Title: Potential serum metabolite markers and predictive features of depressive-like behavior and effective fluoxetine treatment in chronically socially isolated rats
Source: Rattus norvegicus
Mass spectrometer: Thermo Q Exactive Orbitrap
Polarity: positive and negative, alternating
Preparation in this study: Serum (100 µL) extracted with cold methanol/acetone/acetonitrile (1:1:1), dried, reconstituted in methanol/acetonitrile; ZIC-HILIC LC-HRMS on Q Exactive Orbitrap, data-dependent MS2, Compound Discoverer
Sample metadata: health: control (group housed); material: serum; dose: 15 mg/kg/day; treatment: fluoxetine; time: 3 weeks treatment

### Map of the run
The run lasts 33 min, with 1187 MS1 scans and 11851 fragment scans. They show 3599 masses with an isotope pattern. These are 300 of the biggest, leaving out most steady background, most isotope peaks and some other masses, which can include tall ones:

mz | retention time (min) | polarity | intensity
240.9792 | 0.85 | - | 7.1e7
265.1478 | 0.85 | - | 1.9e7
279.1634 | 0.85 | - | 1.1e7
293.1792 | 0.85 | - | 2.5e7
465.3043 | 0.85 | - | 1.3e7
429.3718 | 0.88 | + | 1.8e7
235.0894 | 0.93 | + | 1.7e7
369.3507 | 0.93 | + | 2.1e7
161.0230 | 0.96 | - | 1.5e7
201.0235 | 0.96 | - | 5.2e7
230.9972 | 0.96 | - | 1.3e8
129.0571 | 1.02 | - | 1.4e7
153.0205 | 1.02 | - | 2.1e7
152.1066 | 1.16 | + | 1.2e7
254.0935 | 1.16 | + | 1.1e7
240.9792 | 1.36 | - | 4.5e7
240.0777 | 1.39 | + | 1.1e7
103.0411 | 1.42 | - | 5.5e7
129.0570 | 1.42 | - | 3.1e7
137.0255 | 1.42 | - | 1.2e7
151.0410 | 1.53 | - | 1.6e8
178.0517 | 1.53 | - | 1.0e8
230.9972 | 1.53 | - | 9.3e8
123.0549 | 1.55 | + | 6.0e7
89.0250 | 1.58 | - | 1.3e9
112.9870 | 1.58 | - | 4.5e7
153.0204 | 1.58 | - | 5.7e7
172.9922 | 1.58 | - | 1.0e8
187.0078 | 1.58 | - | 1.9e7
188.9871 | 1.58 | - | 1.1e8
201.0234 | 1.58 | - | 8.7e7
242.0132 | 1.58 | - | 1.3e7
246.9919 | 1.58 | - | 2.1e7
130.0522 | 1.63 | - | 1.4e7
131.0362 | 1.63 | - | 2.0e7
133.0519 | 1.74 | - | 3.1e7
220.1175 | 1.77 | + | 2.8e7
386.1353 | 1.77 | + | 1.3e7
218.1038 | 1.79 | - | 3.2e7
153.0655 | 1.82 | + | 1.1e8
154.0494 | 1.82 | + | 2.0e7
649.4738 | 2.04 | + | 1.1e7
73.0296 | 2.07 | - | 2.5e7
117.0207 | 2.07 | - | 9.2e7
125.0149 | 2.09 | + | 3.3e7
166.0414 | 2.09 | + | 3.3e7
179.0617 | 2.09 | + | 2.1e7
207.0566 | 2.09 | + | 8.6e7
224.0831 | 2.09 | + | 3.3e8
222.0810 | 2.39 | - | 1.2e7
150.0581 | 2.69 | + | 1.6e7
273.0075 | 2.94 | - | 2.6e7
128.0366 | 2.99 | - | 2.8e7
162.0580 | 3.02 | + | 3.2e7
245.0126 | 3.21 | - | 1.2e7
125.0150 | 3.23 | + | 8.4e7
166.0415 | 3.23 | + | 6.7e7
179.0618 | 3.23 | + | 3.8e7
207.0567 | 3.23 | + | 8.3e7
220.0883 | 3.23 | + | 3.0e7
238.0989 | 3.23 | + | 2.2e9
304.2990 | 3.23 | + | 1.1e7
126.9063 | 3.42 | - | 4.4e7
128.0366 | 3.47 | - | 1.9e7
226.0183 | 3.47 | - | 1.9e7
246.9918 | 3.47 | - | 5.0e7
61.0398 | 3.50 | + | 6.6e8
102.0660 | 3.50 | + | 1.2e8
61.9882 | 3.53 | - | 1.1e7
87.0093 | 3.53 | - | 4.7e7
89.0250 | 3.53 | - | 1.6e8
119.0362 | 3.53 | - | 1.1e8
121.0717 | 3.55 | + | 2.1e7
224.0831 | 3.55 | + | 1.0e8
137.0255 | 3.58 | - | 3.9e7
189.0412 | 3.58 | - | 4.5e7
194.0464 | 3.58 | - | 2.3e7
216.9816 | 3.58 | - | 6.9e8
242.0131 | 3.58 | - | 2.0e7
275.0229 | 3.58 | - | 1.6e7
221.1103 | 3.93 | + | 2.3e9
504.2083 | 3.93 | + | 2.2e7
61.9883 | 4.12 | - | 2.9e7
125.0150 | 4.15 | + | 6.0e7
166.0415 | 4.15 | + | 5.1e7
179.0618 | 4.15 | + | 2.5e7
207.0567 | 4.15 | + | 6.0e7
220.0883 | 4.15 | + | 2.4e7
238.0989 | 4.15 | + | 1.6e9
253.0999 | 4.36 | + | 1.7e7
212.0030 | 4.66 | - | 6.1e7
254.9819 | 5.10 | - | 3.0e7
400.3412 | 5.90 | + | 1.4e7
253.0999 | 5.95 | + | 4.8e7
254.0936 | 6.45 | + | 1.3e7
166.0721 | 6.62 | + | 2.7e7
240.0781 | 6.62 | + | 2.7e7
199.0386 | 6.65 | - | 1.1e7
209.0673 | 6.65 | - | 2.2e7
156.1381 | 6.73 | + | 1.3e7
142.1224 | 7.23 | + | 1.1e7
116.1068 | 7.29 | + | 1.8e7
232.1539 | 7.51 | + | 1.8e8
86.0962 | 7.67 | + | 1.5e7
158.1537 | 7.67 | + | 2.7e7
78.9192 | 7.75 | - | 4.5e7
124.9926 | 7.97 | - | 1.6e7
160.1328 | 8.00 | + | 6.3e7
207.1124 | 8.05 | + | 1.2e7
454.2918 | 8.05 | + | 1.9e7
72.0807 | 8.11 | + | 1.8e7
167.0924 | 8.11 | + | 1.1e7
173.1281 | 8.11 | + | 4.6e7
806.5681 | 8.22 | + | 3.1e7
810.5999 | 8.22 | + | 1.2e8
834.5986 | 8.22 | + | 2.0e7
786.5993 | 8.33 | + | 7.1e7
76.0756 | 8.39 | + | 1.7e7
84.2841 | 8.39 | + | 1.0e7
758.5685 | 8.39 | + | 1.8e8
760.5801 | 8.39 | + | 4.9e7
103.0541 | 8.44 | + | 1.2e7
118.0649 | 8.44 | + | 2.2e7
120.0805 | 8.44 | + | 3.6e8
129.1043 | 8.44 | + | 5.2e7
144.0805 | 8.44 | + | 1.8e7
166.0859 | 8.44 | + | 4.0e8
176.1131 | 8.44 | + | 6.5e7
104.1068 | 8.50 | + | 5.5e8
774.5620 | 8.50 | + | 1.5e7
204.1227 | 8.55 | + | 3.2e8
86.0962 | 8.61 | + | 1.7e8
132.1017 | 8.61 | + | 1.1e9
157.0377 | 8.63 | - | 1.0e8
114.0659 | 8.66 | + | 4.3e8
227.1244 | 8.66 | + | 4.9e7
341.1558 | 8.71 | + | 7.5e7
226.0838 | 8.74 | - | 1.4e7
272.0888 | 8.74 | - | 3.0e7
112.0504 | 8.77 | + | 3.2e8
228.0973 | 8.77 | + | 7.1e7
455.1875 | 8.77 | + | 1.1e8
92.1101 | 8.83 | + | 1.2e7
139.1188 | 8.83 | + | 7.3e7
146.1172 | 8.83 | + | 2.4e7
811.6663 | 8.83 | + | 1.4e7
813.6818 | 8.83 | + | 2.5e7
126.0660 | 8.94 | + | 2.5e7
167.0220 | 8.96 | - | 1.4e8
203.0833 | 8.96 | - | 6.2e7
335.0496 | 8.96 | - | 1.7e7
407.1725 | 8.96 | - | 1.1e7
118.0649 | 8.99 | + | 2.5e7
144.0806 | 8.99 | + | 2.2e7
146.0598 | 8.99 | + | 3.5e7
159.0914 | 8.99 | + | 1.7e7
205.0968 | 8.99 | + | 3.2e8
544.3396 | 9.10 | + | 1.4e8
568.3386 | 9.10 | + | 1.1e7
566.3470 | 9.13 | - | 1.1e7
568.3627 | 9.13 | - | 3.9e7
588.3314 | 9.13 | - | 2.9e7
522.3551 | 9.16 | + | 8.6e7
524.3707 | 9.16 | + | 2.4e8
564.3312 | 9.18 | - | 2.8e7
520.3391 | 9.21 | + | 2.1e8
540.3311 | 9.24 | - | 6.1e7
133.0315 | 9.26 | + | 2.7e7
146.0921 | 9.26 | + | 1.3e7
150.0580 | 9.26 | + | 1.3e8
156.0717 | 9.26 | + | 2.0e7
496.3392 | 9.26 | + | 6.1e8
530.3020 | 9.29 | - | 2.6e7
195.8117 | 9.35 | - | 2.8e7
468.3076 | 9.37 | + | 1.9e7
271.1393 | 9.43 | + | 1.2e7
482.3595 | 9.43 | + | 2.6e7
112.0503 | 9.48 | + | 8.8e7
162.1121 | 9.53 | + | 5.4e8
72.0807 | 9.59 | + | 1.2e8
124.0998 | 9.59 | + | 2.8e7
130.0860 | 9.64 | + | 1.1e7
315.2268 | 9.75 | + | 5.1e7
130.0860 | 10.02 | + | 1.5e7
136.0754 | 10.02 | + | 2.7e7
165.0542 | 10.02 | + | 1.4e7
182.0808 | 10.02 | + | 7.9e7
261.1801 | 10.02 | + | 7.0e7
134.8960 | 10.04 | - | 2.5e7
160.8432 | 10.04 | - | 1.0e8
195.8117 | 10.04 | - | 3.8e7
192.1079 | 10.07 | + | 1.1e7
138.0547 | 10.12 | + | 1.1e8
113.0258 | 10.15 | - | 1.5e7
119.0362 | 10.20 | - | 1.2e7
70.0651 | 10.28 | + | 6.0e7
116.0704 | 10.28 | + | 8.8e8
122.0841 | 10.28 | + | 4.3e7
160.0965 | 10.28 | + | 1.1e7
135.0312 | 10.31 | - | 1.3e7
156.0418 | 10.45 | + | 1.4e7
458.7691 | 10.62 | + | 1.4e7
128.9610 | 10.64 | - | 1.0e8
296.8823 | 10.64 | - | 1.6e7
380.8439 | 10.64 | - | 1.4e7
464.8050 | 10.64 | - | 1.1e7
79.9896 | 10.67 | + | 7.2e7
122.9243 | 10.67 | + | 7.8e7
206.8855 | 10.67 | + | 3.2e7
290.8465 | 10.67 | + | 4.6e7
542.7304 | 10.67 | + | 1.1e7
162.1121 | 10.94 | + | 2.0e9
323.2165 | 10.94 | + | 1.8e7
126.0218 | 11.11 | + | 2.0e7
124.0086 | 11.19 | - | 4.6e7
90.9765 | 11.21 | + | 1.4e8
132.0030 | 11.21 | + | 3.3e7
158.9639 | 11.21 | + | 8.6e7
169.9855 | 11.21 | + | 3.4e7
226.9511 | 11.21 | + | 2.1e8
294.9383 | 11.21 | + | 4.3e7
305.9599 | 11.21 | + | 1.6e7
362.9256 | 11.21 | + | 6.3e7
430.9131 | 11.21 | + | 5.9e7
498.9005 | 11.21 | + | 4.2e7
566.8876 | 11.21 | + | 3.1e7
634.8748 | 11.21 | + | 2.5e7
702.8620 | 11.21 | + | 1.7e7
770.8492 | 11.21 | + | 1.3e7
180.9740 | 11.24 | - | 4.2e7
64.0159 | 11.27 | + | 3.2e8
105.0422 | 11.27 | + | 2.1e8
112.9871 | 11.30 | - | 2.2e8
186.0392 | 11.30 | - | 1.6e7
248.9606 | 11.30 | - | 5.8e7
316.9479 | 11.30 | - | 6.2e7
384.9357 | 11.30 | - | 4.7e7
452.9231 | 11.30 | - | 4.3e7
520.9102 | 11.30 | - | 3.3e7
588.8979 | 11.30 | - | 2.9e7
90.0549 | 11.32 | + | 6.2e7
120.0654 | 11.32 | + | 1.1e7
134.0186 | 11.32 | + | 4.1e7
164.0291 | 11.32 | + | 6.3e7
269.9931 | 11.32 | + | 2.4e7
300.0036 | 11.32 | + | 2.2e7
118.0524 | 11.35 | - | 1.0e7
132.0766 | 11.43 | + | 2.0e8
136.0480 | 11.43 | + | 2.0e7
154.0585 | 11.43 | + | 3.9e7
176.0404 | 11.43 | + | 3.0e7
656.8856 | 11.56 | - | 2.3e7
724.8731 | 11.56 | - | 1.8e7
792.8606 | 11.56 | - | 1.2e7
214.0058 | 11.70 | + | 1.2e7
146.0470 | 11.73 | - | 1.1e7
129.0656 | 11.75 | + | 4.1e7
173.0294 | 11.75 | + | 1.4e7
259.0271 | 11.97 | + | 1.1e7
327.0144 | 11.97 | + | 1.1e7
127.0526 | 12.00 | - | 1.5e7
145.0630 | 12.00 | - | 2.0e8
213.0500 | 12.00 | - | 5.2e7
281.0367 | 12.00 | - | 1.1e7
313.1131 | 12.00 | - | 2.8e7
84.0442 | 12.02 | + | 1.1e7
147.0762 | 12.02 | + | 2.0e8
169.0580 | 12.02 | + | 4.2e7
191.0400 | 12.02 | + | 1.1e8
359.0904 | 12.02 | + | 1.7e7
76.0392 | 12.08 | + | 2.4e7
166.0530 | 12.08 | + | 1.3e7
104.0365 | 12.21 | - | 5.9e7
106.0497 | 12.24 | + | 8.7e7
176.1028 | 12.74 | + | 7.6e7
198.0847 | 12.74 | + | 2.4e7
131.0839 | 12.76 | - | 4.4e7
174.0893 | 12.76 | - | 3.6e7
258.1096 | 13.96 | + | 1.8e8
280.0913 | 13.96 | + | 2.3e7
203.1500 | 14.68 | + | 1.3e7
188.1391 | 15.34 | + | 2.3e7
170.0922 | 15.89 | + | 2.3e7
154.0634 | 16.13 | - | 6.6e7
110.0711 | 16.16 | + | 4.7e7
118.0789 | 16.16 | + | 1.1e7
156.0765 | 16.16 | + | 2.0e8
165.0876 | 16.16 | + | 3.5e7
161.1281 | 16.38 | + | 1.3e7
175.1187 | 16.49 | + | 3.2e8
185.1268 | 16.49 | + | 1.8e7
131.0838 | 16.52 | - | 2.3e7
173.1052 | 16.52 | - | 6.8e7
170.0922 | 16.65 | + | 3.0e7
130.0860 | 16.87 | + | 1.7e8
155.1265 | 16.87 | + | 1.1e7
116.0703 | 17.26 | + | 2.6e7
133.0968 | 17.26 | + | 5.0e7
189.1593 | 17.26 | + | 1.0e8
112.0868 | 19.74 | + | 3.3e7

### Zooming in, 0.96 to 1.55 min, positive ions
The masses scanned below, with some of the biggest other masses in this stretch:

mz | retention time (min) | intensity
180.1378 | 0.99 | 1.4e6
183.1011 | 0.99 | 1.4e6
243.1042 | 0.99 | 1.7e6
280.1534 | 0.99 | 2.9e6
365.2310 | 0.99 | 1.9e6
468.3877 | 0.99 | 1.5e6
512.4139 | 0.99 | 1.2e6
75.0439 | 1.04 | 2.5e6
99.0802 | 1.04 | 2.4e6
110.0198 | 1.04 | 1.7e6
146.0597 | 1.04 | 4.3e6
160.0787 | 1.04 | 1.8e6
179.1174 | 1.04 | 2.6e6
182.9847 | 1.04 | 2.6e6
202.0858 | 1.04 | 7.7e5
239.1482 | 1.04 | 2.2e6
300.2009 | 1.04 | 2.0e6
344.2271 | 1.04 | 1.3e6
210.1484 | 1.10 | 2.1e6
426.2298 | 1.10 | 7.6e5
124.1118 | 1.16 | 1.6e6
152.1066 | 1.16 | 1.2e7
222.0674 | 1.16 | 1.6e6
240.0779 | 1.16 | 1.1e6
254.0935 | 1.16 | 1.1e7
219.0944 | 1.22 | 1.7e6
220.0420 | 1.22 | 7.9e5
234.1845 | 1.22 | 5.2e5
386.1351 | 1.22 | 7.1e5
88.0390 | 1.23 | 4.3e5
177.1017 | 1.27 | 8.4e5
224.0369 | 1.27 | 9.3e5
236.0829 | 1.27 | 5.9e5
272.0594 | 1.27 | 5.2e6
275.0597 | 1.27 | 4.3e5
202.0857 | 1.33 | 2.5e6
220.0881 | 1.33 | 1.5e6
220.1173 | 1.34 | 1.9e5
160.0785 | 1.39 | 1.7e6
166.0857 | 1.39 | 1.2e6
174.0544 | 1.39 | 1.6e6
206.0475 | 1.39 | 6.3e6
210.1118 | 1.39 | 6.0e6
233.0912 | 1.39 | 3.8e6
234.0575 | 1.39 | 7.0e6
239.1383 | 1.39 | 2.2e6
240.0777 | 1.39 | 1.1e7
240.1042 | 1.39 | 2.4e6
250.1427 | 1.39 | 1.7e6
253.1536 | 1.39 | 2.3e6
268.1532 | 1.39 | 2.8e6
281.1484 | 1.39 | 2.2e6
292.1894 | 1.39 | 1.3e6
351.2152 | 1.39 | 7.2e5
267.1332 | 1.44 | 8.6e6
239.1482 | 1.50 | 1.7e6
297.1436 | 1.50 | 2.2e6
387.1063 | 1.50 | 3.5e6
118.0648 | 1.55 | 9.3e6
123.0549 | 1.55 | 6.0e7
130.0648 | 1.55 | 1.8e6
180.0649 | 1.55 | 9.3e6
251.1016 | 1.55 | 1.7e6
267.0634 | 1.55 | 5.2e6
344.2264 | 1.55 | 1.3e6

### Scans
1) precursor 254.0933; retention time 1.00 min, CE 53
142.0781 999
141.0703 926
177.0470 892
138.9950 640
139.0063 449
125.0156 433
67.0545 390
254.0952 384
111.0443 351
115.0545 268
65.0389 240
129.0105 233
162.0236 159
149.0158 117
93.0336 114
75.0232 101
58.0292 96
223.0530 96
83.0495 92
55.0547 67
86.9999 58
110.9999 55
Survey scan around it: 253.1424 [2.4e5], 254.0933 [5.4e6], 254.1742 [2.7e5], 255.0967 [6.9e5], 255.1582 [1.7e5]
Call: Tentative composition C13H17ClNO2+.
Peaks:
- 55.0547: C4H7+
- 58.0292: C2H4NO+
- 65.0389: C5H5+
- 67.0545: C5H7+
- 83.0495: C5H7O+
- 86.9999: C4H4Cl+
- 93.0336: C6H5O+
- 110.9999: C6H4Cl+
- 111.0443: C6H7O2+
- 115.0545: C9H7+
- 125.0156: C7H6Cl+
- 129.0105: C6H6ClO+
- 138.9950: C7H4ClO+
- 141.0703: C11H9+
- 142.0781: C11H10+•
- 149.0158: C9H6Cl+
- 162.0236: C10H7Cl+•
- 177.0470: C11H10Cl+ (C2H7NO2 lost)
- 223.0530: C12H12ClO2+ (CH5N lost)
- 254.0952: C13H17ClNO2+ precursor

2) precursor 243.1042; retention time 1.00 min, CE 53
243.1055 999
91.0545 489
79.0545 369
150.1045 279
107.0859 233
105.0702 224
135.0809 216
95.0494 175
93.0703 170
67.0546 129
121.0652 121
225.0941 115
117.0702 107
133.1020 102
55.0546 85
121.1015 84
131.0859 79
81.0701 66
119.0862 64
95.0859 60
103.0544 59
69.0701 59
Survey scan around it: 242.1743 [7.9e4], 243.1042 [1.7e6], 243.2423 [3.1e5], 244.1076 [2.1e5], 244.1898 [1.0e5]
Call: Ion C12H19O3S+, likely [M+H]+ of C12H18O3S; structure open.
Peaks:
- 55.0546: C4H7+
- 67.0546: C5H7+
- 69.0701: C5H9+
- 79.0545: C6H7+
- 81.0701: C6H9+
- 91.0545: C7H7+
- 93.0703: C7H9+
- 95.0494: C6H7O+
- 95.0859: C7H11+
- 103.0544: C8H7+
- 105.0702: C8H9+
- 107.0859: C8H11+
- 117.0702: C9H9+
- 119.0862: C9H11+
- 121.0652: C8H9O+
- 121.1015: C9H13+
- 131.0859: C10H11+
- 133.1020: C10H13+
- 135.0809: C9H11O+
- 150.1045: C10H14O+•
- 243.1055: C12H19O3S+ precursor

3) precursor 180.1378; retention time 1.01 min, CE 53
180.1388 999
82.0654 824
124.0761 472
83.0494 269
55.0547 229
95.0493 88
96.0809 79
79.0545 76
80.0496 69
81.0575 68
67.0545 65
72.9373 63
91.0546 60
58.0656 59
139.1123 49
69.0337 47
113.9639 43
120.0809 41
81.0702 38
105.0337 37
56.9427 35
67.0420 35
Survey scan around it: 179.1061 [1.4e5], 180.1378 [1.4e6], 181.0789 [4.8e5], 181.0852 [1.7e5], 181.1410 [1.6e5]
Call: Ion formula C11H18NO+; adduct and structure open.
Peaks:
- 55.0547: C4H7+
- 58.0656: C3H8N+
- 67.0545: C5H7+
- 69.0337: C4H5O+
- 79.0545: C6H7+
- 80.0496: C5H6N+
- 81.0702: C6H9+ (C5H9NO lost)
- 82.0654: C5H8N+ (C6H10O lost)
- 83.0494: C5H7O+ (C6H11N lost)
- 91.0546: C7H7+ (C4H11NO lost)
- 95.0493: C6H7O+ (C5H11N lost)
- 96.0809: C6H10N+ (C5H8O lost)
- 120.0809: C8H10N+ (C3H8O lost)
- 124.0761: C7H10NO+ (C4H8 lost)
- 139.1123: C9H15O+ (C2H3N lost)
- 180.1388: C11H18NO+ precursor

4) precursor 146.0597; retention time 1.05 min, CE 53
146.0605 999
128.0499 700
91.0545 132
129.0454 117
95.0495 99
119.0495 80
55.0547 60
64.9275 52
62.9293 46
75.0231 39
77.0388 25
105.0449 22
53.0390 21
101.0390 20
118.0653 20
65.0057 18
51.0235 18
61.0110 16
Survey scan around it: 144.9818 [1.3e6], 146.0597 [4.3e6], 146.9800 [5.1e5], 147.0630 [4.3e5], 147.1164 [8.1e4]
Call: Ion formula C9H8NO+; adduct and structure open. Class: Isoquinolines and derivatives. Possibly formed in the source.
Peaks:
- 91.0545: C7H7+ (C2HNO lost)
- 119.0495: C8H7O+ (HCN lost)
- 128.0499: C9H6N+ (H2O lost)
- 146.0605: C9H8NO+ precursor

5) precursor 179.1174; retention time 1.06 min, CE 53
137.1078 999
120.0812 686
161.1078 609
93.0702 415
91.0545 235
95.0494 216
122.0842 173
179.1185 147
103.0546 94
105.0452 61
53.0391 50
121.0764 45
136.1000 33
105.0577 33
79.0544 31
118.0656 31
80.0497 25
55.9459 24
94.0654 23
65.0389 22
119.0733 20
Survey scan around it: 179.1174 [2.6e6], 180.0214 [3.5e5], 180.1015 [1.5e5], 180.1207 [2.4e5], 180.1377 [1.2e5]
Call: Ion formula C10H15N2O+; adduct and structure open.
Peaks:
- 53.0391: C4H5+
- 91.0545: C7H7+ (C3H8N2O lost)
- 93.0702: C7H9+ (C3H6N2O lost)
- 95.0494: C6H7O+ (C4H8N2 lost)
- 103.0546: C8H7+ (C2H8N2O lost)
- 105.0452: C6H5N2+ (C4H10O lost)
- 120.0812: C8H10N+ (C2H5NO lost)
- 121.0764: C7H9N2+ (C3H6O lost)
- 137.1078: C8H13N2+ (C2H2O lost)
- 161.1078: C10H13N2+ (H2O lost)
- 179.1185: C10H15N2O+ precursor

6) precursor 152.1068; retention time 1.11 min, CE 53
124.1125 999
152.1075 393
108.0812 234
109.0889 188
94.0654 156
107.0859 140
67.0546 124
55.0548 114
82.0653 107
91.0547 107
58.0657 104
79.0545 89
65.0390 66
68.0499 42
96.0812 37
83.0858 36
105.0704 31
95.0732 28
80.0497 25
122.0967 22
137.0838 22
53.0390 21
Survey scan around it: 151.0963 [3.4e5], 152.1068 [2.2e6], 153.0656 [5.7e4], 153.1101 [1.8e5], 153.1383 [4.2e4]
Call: Ion formula C9H14NO+; adduct and structure open.
Peaks:
- 55.0548: C4H7+ (C5H7NO lost)
- 58.0657: C3H8N+ (C6H6O lost)
- 65.0390: C5H5+ (C4H9NO lost)
- 67.0546: C5H7+ (C4H7NO lost)
- 68.0499: C4H6N+ (C5H8O lost)
- 79.0545: C6H7+ (C3H7NO lost)
- 82.0653: C5H8N+ (C4H6O lost)
- 91.0547: C7H7+ (C2H7NO lost)
- 94.0654: C6H8N+ (C3H6O lost)
- 107.0859: C8H11+ (CH3NO lost)
- 108.0812: C7H10N+ (C2H4O lost)
- 124.1125: C8H14N+ (CO lost)
- 152.1075: C9H14NO+ precursor

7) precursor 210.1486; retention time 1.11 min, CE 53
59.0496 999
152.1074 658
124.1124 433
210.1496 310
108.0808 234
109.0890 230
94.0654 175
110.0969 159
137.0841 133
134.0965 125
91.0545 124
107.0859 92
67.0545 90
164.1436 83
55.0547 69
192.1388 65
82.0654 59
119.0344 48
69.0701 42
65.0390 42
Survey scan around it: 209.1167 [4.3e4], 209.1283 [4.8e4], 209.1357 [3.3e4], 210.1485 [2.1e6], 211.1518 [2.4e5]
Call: Ion formula C12H20NO2+; adduct and structure open.
Peaks:
- 55.0547: C4H7+
- 59.0496: C3H7O+
- 65.0390: C5H5+
- 67.0545: C5H7+
- 69.0701: C5H9+
- 82.0654: C5H8N+
- 91.0545: C7H7+
- 94.0654: C6H8N+
- 107.0859: C8H11+
- 108.0808: C7H10N+
- 110.0969: C7H12N+
- 124.1124: C8H14N+ (C4H6O2 lost)
- 134.0965: C9H12N+ (C3H8O2 lost)
- 137.0841: C8H11NO+•
- 152.1074: C9H14NO+ (C3H6O lost)
- 164.1436: C11H18N+ (CH2O2 lost)
- 192.1388: C12H18NO+ (H2O lost)
- 210.1496: C12H20NO2+ precursor

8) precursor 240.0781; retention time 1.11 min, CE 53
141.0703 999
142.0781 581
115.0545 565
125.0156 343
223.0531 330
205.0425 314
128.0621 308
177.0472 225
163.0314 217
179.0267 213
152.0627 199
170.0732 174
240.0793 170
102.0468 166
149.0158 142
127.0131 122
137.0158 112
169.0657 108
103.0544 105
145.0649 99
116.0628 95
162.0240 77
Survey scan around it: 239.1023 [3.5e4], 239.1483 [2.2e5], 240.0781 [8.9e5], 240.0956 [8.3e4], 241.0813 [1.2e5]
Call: Ion formula C12H15ClNO2+; adduct and structure open. Class: Benzene and substituted derivatives.
Peaks:
- 102.0468: C8H6+•
- 103.0544: C8H7+
- 115.0545: C9H7+
- 125.0156: C7H6Cl+
- 128.0621: C10H8+•
- 137.0158: C8H6Cl+
- 141.0703: C11H9+
- 142.0781: C11H10+•
- 145.0649: C10H9O+ (C2H6ClNO lost)
- 149.0158: C9H6Cl+ (C3H9NO2 lost)
- 152.0627: C12H8+•
- 163.0314: C10H8Cl+ (C2H7NO2 lost)
- 169.0657: C9H12ClN+•
- 170.0732: C9H13ClN+ (C3H2O2 lost)
- 177.0472: C11H10Cl+ (CH5NO2 lost)
- 179.0267: C10H8ClO+ (C2H7NO lost)
- 205.0425: C12H10ClO+ (H2O + NH3 lost)
- 223.0531: C12H12ClO2+ (NH3 lost)
- 240.0793: C12H15ClNO2+ precursor

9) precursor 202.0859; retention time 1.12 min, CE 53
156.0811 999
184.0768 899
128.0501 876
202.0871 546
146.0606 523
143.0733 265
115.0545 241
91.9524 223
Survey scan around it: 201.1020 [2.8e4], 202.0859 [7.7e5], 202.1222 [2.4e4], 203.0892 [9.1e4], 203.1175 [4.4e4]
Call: C12H12NO2+ fits the precursor's mass; [M+H]+ of C12H11NO2. Structure not assigned.
Peaks:
- 115.0545: C9H7+ (C3H5NO2 lost)
- 128.0501: C9H6N+ (C3H6O2 lost)
- 143.0733: C10H9N+•
- 146.0606: C9H8NO+ (C3H4O lost)
- 156.0811: C11H10N+ (CH2O2 lost)
- 184.0768: C12H10NO+ (H2O lost)
- 202.0871: C12H12NO2+ precursor

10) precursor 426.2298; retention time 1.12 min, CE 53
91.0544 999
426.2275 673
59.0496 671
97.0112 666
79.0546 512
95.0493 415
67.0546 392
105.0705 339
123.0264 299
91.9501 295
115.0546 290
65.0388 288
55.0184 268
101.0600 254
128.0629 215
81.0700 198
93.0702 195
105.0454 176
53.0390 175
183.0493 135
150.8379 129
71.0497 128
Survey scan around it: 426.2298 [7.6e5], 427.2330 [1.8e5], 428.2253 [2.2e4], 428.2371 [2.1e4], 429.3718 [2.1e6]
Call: Formula candidates: C22H36NO5S+ 0.77. Assuming C22H36NO5S+: assigned product ions: 123.0264 C7H7S+, 115.0546 C9H7+, 105.0705 C8H9+, 101.0600 C5H9O2+, 97.0112 C5H5S+, 95.0493 C6H7O+, 93.0702 C7H9+, 91.0544 C7H7+, 81.0700 C6H9+, 79.0546 C6H7+, 71.0497 C4H7O+, 67.0546 C5H7+, 65.0388 C5H5+, 59.0496 C3H7O+, 55.0184 C3H3O+, 53.0390 C4H5+. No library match.

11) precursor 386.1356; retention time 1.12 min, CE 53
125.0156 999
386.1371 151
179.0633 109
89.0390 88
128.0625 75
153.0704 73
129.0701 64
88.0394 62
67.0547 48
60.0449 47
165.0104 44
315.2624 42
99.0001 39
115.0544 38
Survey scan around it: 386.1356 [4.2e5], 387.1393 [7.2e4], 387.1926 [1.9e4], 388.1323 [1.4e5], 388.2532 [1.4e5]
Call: Formula candidates: C17H25NO7P+ 0.29; C18H25ClNO6+ 0.21. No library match.

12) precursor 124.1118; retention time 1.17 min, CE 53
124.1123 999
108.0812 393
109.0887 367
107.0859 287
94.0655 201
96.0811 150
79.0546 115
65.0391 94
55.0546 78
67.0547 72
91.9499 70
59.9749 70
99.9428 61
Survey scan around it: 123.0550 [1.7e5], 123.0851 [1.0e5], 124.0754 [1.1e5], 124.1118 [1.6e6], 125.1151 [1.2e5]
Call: Comes out with scan 6, whose fragments include this mass, so it may be a piece formed before the scan. Without that clue: Ion formula C8H14N+; adduct and structure open.
Peaks:
- 55.0546: C4H7+ (C4H7N lost)
- 65.0391: C5H5+ (C3H9N lost)
- 67.0547: C5H7+ (C3H7N lost)
- 79.0546: C6H7+ (C2H7N lost)
- 94.0655: C6H8N+ (C2H6 lost)
- 96.0811: C6H10N+ (C2H4 lost)
- 107.0859: C8H11+ (NH3 lost)
- 108.0812: C7H10N+ (CH4 lost)
- 124.1123: C8H14N+ precursor

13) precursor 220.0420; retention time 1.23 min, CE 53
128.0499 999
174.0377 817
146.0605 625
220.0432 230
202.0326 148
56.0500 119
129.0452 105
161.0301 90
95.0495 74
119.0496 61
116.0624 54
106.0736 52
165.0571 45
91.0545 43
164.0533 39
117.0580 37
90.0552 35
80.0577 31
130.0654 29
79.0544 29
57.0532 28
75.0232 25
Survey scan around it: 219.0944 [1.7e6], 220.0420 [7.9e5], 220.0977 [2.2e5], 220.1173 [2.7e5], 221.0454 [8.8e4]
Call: Tentatively 2-quinolin-2-ylsulfanylacetic acid, O=C(O)CSc1ccc2ccccc2n1 (C11H9NO2S, [M+H]+).
Structure candidates for C11H9NO2S [M+H]+, most likely first:
- 2-quinolin-2-ylsulfanylacetic acid, O=C(O)CSc1ccc2ccccc2n1 0.54
- none of these 0.46
Peaks:
- 56.0500: C3H6N+
- 91.0545: C7H7+
- 95.0495: C6H7O+
- 119.0496: C8H7O+
- 128.0499: C9H6N+ (C2H4O2S lost)
- 146.0605: C9H8NO+ (C2H2OS lost)
- 174.0377: C10H8NS+ (CH2O2 lost)
- 202.0326: C11H8NOS+ (H2O lost)
- 220.0432: C11H10NO2S+ precursor

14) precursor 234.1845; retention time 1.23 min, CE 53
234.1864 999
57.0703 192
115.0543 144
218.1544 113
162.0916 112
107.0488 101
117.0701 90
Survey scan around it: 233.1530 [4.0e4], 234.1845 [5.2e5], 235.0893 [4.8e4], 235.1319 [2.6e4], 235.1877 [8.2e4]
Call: Ion C15H24NO+, likely [M+H]+ of C15H23NO; structure open.
Structure candidates for C15H23NO [M+H]+, most likely first:
- 2,6-ditert-butyl-4-methanimidoylphenol, CC(C)(C)c1cc(C=N)cc(C(C)(C)C)c1O 0.23
- 2,4-ditert-butyl-6-methanimidoylphenol, CC(C)(C)c1cc(C=N)c(O)c(C(C)(C)C)c1 0.11
- none of these 0.66
Peaks:
- 57.0703: C4H9+
- 107.0488: C7H7O+
- 115.0543: C9H7+
- 117.0701: C9H9+
- 162.0916: C10H12NO+ (C5H12 lost)
- 218.1544: C14H20NO+ (CH4 lost)
- 234.1864: C15H24NO+ precursor

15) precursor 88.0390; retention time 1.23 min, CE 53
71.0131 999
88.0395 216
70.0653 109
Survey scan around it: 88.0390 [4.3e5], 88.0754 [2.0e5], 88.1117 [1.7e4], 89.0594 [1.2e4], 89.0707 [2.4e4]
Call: Ion formula C3H6NO2+; adduct and structure open.
Peaks:
- 71.0131: C3H3O2+ (NH3 lost)
- 88.0395: C3H6NO2+ precursor

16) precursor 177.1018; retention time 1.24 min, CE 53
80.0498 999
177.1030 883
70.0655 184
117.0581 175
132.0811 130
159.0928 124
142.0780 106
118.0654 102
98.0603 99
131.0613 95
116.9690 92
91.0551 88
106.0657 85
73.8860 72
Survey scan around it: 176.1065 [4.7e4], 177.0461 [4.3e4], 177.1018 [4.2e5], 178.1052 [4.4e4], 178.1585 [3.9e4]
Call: Tentatively N-Formylnornicotine, O=CN1CCCC1c1cccnc1 (C10H12N2O, [M+H]+). Class: Pyridines and derivatives.
Structure candidates for C10H12N2O [M+H]+, most likely first:
- N-Formylnornicotine, O=CN1CCCC1c1cccnc1 0.55
- none of these 0.45
Peaks:
- 70.0655: C4H8N+
- 80.0498: C5H6N+ (C5H7NO lost)
- 91.0551: C7H7+ (C3H6N2O lost)
- 98.0603: C5H8NO+ (C5H5N lost)
- 106.0657: C7H8N+ (C3H5NO lost)
- 117.0581: C8H7N+•
- 118.0654: C8H8N+ (C2H5NO lost)
- 131.0613: C8H7N2+ (C2H6O lost)
- 132.0811: C9H10N+ (CH3NO lost)
- 159.0928: C10H11N2+ (H2O lost)
- 177.1030: C10H13N2O+ precursor

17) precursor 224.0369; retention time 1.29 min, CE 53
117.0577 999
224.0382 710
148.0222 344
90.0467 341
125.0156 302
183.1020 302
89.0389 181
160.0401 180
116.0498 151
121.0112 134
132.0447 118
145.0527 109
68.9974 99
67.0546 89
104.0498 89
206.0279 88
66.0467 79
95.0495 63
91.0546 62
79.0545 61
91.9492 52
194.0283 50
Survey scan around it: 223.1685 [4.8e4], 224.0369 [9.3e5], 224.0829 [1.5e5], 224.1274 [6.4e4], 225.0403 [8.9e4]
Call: Tentative composition C10H10NO3S+.
Structure candidates for C10H9NO3S [M+H]+, most likely first:
- 2-methylsulfonyl-1H-indole-3-carbaldehyde, CS(=O)(=O)c1[nH]c2ccccc2c1C=O 0.33
- 3-methylsulfonyl-1H-quinolin-4-one, CS(=O)(=O)c1c[nH]c2ccccc2c1=O 0.23
- none of these 0.44
Peaks:
- 67.0546: C5H7+
- 68.9974: C3HO2+
- 79.0545: C6H7+
- 89.0389: C7H5+
- 90.0467: C7H6+•
- 91.0546: C7H7+
- 95.0495: C6H7O+
- 104.0498: C7H6N+
- 116.0498: C8H6N+
- 117.0577: C8H7N+•
- 121.0112: C7H5S+
- 132.0447: C8H6NO+ (C2H4O2S lost)
- 145.0527: C9H7NO+•
- 148.0222: C8H6NS+ (C2H4O3 lost)
- 160.0401: C9H6NO2+ (CH4OS lost)
- 194.0283: C9H8NO2S+ (CH2O lost)
- 206.0279: C10H8NO2S+ (H2O lost)
- 224.0382: C10H10NO3S+ precursor

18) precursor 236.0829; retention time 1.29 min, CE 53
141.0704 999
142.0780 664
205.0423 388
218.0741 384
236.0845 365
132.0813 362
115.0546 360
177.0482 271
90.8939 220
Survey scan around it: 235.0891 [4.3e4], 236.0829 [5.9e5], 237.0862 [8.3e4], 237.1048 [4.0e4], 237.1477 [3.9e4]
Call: Ion C13H15ClNO+, likely [M+H]+ of C13H14ClNO; structure open. Class: Benzene and substituted derivatives.
Structure candidates for C13H14ClNO [M+H]+, most likely first:
- 6-(2-chlorophenyl)-6-(methylamino)cyclohex-2-en-1-one, CNC1(c2ccccc2Cl)CCC=CC1=O 0.52
- none of these 0.48
Peaks:
- 115.0546: C9H7+
- 132.0813: C9H10N+
- 141.0704: C11H9+ (C2H6ClNO lost)
- 142.0780: C11H10+•
- 205.0423: C12H10ClO+ (CH5N lost)
- 218.0741: C13H13ClN+ (H2O lost)
- 236.0845: C13H15ClNO+ precursor

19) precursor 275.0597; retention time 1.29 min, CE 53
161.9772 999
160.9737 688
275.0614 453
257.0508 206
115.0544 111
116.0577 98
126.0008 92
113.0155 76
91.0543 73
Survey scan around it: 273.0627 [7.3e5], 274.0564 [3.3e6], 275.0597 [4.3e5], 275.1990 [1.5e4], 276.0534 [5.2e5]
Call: Likely inorganic or metal-containing ion.

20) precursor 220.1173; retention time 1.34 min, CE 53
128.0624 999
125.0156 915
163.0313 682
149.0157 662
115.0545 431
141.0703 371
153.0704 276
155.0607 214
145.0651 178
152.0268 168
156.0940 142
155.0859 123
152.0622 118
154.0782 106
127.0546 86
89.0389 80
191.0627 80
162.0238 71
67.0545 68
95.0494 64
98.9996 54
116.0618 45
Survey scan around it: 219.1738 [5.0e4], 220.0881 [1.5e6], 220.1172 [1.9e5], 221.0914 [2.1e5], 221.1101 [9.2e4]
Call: No confident formula. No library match. The spectrum may be mixed.

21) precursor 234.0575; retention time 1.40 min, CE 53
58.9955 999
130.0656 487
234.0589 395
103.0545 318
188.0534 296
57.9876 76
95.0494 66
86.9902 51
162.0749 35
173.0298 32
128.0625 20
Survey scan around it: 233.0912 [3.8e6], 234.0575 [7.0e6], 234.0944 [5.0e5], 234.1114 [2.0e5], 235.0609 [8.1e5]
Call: Ion C12H12NO2S+, likely [M+H]+ of C12H11NO2S; structure open.
Structure candidates for C12H11NO2S [M+H]+, most likely first:
- O=C(O)C1CSC(C=Cc2ccccc2)=N1 (in silico) 0.11
- none of these 0.89
Peaks:
- 58.9955: C2H3S+
- 86.9902: C3H3OS+
- 95.0494: C6H7O+
- 103.0545: C8H7+
- 130.0656: C9H8N+
- 188.0534: C11H10NS+ (CH2O2 lost)
- 234.0589: C12H12NO2S+ precursor

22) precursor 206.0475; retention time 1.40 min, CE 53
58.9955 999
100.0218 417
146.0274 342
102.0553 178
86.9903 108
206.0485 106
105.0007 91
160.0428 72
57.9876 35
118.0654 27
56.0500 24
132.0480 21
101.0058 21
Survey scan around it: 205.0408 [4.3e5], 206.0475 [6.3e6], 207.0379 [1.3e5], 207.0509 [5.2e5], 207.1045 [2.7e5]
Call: Ion C7H12NO4S+, likely [M+H]+ of C7H11NO4S; structure open. Class: Carboxylic acids and derivatives.
Structure candidates for C7H11NO4S [M+H]+, most likely first:
- COC(=O)C1(C)NC(C(=O)O)CS1 (in silico) 0.13
- COC(=O)C1CSC(CC(=O)O)N1 0.05
- none of these 0.82
Peaks:
- 58.9955: C2H3S+
- 86.9903: C3H3OS+
- 100.0218: C4H6NS+
- 102.0553: C4H8NO2+
- 105.0007: C3H5O2S+
- 146.0274: C5H8NO2S+ (C2H4O2 lost)
- 160.0428: C6H10NO2S+ (CH2O2 lost)
- 206.0485: C7H12NO4S+ precursor

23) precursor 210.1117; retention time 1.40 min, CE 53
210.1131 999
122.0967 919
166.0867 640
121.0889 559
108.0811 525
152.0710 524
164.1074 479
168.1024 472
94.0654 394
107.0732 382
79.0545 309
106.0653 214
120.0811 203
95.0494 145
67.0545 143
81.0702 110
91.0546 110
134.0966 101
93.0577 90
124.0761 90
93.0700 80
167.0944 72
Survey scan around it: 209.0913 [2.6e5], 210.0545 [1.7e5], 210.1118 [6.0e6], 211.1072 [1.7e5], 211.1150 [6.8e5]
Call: Ion C11H16NO3+, likely [M+H]+ of C11H15NO3; structure open. Class: Carboxylic acids and derivatives.
Peaks:
- 67.0545: C5H7+
- 79.0545: C6H7+
- 81.0702: C6H9+
- 91.0546: C7H7+
- 93.0700: C7H9+
- 94.0654: C6H8N+
- 95.0494: C6H7O+
- 106.0653: C7H8N+
- 107.0732: C7H9N+•
- 108.0811: C7H10N+
- 120.0811: C8H10N+ (C3H6O3 lost)
- 121.0889: C8H11N+•
- 122.0967: C8H12N+ (C3H4O3 lost)
- 124.0761: C7H10NO+ (C4H6O2 lost)
- 134.0966: C9H12N+ (C2H4O3 lost)
- 152.0710: C8H10NO2+ (C3H6O lost)
- 164.1074: C10H14NO+ (CH2O2 lost)
- 166.0867: C9H12NO2+ (C2H4O lost)
- 168.1024: C9H14NO2+ (C2H2O lost)
- 210.1131: C11H16NO3+ precursor

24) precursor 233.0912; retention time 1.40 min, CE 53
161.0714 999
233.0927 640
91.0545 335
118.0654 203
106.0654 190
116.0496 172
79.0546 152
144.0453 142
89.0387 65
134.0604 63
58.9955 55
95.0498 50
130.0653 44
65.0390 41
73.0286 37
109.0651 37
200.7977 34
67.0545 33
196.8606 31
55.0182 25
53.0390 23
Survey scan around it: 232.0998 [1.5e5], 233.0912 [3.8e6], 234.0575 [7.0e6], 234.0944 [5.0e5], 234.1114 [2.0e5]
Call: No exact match. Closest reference: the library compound, O=C(O)CCn1cnc2ccccc2c1=O ([M+H]+ 219.0764), shifted by +14.0157 (+CH2). 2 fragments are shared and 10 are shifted. Ion C12H13N2O3+, neutral C12H12N2O3. Suggests one more CH2 (methylated form or homolog). Treat the relationship as a lead only.
Peaks:
- 53.0390: C4H5+
- 55.0182: C3H3O+
- 65.0390: C5H5+
- 67.0545: C5H7+
- 73.0286: C3H5O2+
- 79.0546: C6H7+
- 89.0387: C7H5+
- 91.0545: C7H7+
- 95.0498: C6H7O+
- 106.0654: C7H8N+
- 109.0651: C7H9O+
- 116.0496: C8H6N+
- 118.0654: C8H8N+
- 134.0604: C8H8NO+ (C4H5NO2 lost)
- 144.0453: C9H6NO+ (C3H7NO2 lost)
- 161.0714: C9H9N2O+ (C3H4O2 lost)
- 233.0927: C12H13N2O3+ precursor

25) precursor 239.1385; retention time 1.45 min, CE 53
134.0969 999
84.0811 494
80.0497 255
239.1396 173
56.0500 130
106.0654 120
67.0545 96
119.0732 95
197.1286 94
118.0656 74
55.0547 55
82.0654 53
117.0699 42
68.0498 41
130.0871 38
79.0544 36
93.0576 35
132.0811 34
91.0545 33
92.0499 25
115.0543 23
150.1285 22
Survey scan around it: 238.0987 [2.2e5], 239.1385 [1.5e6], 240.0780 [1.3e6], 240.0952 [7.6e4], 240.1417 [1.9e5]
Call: Ion C12H19N2O3+, likely [M+H]+ of C12H18N2O3; structure open. Class: Carboxylic acids and derivatives.
Structure candidates for C12H18N2O3 [M+H]+, most likely first:
- CC(=O)NC(CCCCn1cccc1)C(=O)O (in silico) 0.22
- none of these 0.78
Peaks:
- 55.0547: C4H7+
- 56.0500: C3H6N+
- 67.0545: C5H7+
- 68.0498: C4H6N+
- 80.0497: C5H6N+
- 82.0654: C5H8N+
- 84.0811: C5H10N+
- 106.0654: C7H8N+
- 117.0699: C9H9+
- 118.0656: C8H8N+
- 134.0969: C9H12N+
- 197.1286: C10H17N2O2+ (C2H2O lost)
- 239.1396: C12H19N2O3+ precursor

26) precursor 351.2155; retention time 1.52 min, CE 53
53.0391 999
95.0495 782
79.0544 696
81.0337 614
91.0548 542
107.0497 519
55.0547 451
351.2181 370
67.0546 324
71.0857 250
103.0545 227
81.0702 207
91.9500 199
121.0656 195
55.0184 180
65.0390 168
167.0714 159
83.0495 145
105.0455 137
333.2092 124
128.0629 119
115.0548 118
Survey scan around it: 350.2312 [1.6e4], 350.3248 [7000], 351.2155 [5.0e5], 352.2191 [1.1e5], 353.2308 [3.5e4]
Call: Ion formula C20H31O5+; adduct and structure open.
Peaks:
- 53.0391: C4H5+
- 55.0184: C3H3O+
- 55.0547: C4H7+
- 65.0390: C5H5+
- 67.0546: C5H7+
- 71.0857: C5H11+
- 79.0544: C6H7+
- 81.0337: C5H5O+
- 81.0702: C6H9+
- 83.0495: C5H7O+
- 91.0548: C7H7+
- 95.0495: C6H7O+
- 103.0545: C8H7+
- 107.0497: C7H7O+
- 115.0548: C9H7+
- 121.0656: C8H9O+
- 128.0629: C10H8+•
- 167.0714: C9H11O3+
- 351.2181: C20H31O5+ precursor

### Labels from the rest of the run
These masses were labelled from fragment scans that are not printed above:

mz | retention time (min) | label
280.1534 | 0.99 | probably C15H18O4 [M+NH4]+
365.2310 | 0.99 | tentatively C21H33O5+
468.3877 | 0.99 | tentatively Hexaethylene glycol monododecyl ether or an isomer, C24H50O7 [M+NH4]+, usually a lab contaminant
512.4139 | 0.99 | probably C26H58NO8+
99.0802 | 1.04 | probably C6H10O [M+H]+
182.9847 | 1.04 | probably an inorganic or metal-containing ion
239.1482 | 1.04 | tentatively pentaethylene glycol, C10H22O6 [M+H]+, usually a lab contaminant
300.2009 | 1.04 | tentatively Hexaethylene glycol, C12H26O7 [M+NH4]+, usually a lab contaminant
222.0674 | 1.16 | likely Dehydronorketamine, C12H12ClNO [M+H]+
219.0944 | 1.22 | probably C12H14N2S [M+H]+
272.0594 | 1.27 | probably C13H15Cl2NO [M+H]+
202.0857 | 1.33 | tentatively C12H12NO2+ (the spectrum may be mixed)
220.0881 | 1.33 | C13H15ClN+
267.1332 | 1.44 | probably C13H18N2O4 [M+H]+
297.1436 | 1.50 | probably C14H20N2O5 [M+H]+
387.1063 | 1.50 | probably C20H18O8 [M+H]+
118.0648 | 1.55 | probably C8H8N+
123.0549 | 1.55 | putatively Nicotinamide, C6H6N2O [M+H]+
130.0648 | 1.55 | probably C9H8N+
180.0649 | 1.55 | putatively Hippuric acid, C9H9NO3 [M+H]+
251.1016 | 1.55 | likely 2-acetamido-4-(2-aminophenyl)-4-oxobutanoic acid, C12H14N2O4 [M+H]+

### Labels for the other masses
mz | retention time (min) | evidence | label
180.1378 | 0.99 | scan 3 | C11H18NO+
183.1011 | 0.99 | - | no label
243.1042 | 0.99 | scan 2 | probably C12H18O3S [M+H]+
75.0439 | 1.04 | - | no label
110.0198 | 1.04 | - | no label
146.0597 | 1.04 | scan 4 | C9H8NO+
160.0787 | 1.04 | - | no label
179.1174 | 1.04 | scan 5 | C10H15N2O+
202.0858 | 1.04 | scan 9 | probably C12H11NO2 [M+H]+
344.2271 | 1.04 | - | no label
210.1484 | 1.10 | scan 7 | C12H20NO2+
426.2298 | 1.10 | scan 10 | no label
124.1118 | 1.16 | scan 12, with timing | C8H14N+, probably an in-source fragment of the molecule that gives 152.1066 (C9H14NO+)
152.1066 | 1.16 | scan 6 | C9H14NO+
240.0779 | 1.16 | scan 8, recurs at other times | C12H15ClNO2+ (perhaps background, or a peak's tail)
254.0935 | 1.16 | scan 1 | tentatively C13H17ClNO2+
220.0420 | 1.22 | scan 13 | tentatively 2-quinolin-2-ylsulfanylacetic acid, C11H9NO2S [M+H]+
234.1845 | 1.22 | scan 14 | probably C15H23NO [M+H]+
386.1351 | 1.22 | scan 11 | no label
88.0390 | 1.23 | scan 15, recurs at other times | C3H6NO2+ (perhaps background, or a peak's tail)
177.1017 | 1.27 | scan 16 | tentatively N-Formylnornicotine, C10H12N2O [M+H]+
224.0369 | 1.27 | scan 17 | tentatively C10H10NO3S+
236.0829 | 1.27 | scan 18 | probably C13H14ClNO [M+H]+
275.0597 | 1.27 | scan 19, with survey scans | probably an isotope peak of 272.0594
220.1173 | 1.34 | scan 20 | no label
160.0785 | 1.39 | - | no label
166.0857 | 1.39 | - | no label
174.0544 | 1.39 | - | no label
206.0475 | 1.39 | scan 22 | probably C7H11NO4S [M+H]+
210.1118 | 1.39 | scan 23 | probably C11H15NO3 [M+H]+
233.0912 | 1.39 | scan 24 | probably C12H12N2O3 [M+H]+
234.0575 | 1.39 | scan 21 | probably C12H11NO2S [M+H]+
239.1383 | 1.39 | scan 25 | probably C12H18N2O3 [M+H]+
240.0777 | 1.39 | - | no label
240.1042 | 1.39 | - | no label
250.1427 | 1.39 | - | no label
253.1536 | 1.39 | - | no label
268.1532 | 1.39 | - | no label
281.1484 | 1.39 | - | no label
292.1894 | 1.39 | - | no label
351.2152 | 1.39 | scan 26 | C20H31O5+
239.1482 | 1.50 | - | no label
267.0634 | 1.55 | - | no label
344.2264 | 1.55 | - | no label